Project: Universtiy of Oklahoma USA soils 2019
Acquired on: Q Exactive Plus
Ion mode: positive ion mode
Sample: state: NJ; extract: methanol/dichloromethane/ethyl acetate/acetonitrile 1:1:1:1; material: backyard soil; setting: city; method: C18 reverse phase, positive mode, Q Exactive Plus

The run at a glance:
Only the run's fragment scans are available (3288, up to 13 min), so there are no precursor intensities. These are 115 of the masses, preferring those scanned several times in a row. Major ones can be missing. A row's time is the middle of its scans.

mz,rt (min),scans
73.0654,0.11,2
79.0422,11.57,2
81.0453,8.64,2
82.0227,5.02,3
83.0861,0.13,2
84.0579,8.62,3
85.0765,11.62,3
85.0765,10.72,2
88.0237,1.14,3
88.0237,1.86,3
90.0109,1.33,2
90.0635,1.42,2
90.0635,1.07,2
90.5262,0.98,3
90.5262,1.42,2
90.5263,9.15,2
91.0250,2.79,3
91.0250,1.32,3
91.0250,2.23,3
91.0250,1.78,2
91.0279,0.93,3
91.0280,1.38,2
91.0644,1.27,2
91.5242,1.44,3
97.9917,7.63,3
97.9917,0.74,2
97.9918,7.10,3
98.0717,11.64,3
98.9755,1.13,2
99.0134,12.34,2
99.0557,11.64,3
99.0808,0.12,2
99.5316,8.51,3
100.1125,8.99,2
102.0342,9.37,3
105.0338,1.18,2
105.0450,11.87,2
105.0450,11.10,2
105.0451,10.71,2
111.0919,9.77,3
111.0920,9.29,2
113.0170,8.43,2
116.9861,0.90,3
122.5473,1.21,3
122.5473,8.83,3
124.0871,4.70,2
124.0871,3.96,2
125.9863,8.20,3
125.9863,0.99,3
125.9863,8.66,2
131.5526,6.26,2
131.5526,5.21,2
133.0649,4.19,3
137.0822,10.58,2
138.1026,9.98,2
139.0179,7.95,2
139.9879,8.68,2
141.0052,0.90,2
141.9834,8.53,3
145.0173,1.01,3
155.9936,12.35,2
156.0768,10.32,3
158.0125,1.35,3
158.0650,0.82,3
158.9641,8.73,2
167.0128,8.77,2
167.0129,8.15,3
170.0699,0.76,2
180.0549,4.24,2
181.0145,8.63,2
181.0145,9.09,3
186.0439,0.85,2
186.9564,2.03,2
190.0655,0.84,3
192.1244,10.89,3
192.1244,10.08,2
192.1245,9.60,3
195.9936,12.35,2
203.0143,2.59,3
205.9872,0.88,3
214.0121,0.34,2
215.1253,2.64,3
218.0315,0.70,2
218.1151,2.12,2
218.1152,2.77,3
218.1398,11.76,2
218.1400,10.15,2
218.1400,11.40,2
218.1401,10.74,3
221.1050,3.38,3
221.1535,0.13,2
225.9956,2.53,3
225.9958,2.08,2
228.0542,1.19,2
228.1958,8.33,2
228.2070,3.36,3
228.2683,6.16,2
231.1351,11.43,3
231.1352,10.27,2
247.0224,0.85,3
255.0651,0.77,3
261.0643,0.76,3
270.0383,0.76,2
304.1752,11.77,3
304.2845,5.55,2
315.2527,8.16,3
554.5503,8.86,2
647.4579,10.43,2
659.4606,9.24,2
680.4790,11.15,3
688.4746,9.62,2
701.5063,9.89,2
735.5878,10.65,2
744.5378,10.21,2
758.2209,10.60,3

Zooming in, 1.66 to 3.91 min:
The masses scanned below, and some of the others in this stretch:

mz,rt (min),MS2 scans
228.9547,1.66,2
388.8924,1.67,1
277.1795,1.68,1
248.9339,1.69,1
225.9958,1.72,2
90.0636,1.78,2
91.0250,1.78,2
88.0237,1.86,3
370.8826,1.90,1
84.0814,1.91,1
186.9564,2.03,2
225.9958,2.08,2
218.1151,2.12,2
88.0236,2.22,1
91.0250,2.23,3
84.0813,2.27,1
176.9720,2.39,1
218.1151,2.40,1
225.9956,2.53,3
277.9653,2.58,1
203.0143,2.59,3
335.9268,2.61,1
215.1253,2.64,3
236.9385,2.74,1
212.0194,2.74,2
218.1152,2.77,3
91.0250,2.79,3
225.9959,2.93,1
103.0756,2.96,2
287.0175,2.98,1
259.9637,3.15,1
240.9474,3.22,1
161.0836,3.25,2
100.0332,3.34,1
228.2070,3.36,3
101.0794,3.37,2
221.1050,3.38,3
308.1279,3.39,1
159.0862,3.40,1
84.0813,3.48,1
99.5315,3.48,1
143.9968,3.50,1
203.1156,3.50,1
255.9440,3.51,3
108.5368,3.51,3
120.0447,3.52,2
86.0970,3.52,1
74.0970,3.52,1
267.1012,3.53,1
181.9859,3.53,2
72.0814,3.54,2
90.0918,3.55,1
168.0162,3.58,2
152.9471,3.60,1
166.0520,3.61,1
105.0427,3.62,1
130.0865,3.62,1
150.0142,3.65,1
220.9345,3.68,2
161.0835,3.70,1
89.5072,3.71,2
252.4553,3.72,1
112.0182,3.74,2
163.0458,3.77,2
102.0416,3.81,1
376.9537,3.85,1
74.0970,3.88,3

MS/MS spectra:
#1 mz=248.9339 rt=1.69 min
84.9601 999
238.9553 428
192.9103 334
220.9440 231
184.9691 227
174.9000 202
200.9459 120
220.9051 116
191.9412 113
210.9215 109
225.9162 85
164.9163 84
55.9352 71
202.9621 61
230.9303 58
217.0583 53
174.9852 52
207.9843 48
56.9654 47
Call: Likely inorganic or metal-containing ion.

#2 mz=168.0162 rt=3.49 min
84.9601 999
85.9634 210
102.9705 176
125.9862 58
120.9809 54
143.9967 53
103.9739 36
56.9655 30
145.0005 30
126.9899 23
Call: Likely inorganic or metal-containing ion.

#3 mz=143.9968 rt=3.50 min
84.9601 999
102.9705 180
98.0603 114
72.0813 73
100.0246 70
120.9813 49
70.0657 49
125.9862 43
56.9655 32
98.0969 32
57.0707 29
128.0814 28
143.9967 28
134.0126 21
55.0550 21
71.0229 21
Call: Likely calcium adduct ion: CaC4H5N2Na+.

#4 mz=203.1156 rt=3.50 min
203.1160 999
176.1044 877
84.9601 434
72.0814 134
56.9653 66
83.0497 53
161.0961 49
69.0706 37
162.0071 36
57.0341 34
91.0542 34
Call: Tentative composition C10H16N2NaO+.
Peaks:
  m/z 69.0706 C5H9+
  m/z 72.0814 C4H10N+
  m/z 83.0497 C5H7O+
  m/z 176.1044 C9H15NNaO+ (HCN lost)
  m/z 203.1160 C10H16N2NaO+ precursor

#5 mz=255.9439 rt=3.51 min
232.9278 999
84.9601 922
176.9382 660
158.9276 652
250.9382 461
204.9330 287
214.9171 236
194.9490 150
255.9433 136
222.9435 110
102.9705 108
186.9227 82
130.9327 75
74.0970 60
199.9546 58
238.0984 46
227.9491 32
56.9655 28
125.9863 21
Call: Likely inorganic or metal-containing ion.

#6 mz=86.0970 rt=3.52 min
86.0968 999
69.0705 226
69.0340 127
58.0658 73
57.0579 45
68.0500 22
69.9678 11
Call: C5H12N+; most likely C5H11N as [M+H]+. No structure assigned.
Structure candidates for C5H11N [M+H]+, most likely first:
  Piperidine, C1CCNCC1 40%
  3-methylbutan-1-imine, CC(C)CC=N 10%
  2-methylbutan-1-imine, CCC(C)C=N 4%
  none of these 46%
Peaks:
  m/z 58.0658 C3H8N+ (C2H4 lost)
  m/z 69.0705 C5H9+ (NH3 lost)
  m/z 86.0968 C5H12N+ precursor

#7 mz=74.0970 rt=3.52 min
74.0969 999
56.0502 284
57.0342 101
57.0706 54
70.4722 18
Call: The ion is C4H12N+.

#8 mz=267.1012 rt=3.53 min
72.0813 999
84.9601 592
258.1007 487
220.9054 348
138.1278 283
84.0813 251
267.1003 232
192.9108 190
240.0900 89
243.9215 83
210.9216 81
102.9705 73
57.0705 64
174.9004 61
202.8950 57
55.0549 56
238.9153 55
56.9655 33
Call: Low-mass fragments fit 138.1278 C9H16N+, 84.0813 C5H10N+, 72.0813 C4H10N+, 57.0705 C4H9+, 55.0549 C4H7+. No confident formula. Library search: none.

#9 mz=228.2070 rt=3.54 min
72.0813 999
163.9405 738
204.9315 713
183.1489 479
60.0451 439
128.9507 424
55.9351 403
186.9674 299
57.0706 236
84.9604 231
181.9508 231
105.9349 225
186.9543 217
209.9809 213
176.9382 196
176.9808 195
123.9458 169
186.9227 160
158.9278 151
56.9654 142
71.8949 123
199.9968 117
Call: Tentative composition C12H26N3O+. The call may need more than this one scan.

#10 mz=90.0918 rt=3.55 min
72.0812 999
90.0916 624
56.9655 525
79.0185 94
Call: Tentatively Dimethylethanolamine, CN(C)CCO (C4H11NO, [M+H]+). This scan alone may not settle the call.
Structure candidates for C4H11NO [M+H]+, most likely first:
  Dimethylethanolamine, CN(C)CCO 69%
  none of these 31%
Peaks:
  m/z 72.0812 C4H10N+ (H2O lost)
  m/z 90.0916 C4H12NO+ precursor

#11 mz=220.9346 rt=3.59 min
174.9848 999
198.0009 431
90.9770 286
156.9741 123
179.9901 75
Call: Likely inorganic or metal-containing ion.

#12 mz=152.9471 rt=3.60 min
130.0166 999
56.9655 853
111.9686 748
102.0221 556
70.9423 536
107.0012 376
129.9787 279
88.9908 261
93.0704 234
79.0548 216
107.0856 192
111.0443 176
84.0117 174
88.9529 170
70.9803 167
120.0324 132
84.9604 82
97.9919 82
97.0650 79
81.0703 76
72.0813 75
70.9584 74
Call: No confident formula. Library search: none.

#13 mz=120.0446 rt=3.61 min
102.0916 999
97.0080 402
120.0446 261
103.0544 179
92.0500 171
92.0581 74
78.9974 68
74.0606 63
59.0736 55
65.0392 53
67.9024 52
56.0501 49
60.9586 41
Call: Tentative composition C7H6NO+. The call may need more than this one scan.

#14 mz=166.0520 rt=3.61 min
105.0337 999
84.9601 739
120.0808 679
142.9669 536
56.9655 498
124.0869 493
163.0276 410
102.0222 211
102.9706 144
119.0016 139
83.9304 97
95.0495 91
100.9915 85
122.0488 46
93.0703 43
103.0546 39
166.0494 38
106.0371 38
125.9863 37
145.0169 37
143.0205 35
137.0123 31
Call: Tentative composition C5H12NO3S+. The call may need more than this one scan. Much of the strong signal is not assigned to this ion.

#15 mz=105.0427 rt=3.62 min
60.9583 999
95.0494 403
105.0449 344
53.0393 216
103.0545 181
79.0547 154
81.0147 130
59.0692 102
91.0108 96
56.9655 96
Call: Low-mass fragments fit 53.0393 C4H5+. No confident formula. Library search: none.

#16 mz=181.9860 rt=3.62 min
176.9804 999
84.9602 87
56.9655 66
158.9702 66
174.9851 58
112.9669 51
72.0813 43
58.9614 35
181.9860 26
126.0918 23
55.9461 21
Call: Likely inorganic or metal-containing ion.

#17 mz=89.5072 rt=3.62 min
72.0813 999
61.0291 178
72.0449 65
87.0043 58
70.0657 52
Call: No confident formula. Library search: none.

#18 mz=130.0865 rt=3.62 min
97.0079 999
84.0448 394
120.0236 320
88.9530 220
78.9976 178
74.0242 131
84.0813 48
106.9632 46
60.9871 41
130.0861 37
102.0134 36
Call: Tentative composition C6H12NO2+. Much of the strong signal is not assigned to this ion.

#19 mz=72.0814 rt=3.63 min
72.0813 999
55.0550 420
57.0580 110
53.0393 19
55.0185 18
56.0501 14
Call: Tentative composition C4H10N+.
Peaks:
  m/z 55.0550 C4H7+ (NH3 lost)
  m/z 72.0813 C4H10N+ precursor

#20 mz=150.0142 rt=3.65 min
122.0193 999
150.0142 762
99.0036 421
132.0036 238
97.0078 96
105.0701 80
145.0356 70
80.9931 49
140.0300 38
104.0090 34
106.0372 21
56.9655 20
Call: Neutral losses: H2O to 132.0036, CO to 122.0193. No confident formula. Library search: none.

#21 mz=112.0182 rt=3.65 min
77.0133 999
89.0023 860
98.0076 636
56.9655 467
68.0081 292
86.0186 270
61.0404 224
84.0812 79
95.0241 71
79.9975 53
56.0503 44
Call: No confident formula. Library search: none.

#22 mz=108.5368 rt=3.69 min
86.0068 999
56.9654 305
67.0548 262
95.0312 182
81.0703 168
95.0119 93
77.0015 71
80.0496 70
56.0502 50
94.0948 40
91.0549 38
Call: No confident formula. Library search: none.

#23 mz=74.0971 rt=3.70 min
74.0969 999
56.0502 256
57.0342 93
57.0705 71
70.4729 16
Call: The ion is C4H12N+.

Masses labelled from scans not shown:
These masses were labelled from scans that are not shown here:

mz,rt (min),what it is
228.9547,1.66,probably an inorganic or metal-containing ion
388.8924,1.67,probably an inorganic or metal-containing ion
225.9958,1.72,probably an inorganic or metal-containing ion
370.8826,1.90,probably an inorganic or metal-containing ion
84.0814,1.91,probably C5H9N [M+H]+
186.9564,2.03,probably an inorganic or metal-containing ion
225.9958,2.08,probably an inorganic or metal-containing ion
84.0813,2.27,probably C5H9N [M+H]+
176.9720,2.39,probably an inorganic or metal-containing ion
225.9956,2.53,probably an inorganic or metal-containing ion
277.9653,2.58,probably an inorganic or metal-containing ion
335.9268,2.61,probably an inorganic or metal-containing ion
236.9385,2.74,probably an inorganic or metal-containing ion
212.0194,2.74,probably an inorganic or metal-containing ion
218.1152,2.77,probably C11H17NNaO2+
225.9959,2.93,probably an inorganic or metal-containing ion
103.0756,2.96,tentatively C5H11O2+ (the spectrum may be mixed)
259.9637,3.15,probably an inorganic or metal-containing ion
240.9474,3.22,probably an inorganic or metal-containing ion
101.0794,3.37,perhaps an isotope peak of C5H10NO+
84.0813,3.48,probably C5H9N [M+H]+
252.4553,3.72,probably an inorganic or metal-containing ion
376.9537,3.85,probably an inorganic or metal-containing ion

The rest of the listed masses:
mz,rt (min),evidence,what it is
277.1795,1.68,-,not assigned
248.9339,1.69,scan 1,probably an inorganic or metal-containing ion
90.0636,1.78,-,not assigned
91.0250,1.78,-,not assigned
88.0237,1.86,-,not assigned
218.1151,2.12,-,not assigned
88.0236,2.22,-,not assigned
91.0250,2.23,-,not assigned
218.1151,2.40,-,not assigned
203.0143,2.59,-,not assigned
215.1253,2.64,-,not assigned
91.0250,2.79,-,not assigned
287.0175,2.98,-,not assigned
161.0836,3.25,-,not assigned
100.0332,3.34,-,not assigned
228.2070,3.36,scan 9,tentatively C12H26N3O+
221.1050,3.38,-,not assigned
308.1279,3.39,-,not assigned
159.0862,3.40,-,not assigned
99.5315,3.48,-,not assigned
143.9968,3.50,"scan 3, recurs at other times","probably a calcium adduct ion (perhaps background, or a peak's tail)"
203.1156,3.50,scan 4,tentatively C10H16N2NaO+
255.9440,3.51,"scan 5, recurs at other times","probably an inorganic or metal-containing ion (perhaps background, or a peak's tail)"
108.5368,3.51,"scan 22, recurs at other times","not assigned (perhaps background, or a peak's tail)"
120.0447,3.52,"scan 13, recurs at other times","tentatively C7H6NO+ (perhaps background, or a peak's tail)"
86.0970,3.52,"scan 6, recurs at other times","probably C5H11N [M+H]+ (perhaps background, or a peak's tail)"
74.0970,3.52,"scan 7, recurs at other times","probably C4H12N+ (perhaps background, or a peak's tail)"
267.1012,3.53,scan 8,not assigned
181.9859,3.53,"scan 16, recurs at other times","probably an inorganic or metal-containing ion (perhaps background, or a peak's tail)"
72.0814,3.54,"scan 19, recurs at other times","tentatively C4H10N+ (perhaps background, or a peak's tail)"
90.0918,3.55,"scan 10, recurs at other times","tentatively Dimethylethanolamine, C4H11NO [M+H]+ (perhaps background, or a peak's tail)"
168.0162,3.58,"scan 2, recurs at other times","probably an inorganic or metal-containing ion (perhaps background, or a peak's tail)"
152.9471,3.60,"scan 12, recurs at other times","not assigned (perhaps background, or a peak's tail)"
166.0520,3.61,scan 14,tentatively C5H12NO3S+ (the spectrum may be mixed)
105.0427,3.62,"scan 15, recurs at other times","not assigned (perhaps background, or a peak's tail)"
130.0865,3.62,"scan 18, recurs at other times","tentatively C6H12NO2+ (the spectrum may be mixed) (perhaps background, or a peak's tail)"
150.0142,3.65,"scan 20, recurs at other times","not assigned (perhaps background, or a peak's tail)"
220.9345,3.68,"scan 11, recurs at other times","probably an inorganic or metal-containing ion (perhaps background, or a peak's tail)"
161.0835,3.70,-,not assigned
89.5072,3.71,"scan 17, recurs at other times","not assigned (perhaps background, or a peak's tail)"
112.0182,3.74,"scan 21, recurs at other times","not assigned (perhaps background, or a peak's tail)"
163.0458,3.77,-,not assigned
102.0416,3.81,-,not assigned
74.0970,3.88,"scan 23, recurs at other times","probably C4H12N+ (perhaps background, or a peak's tail)"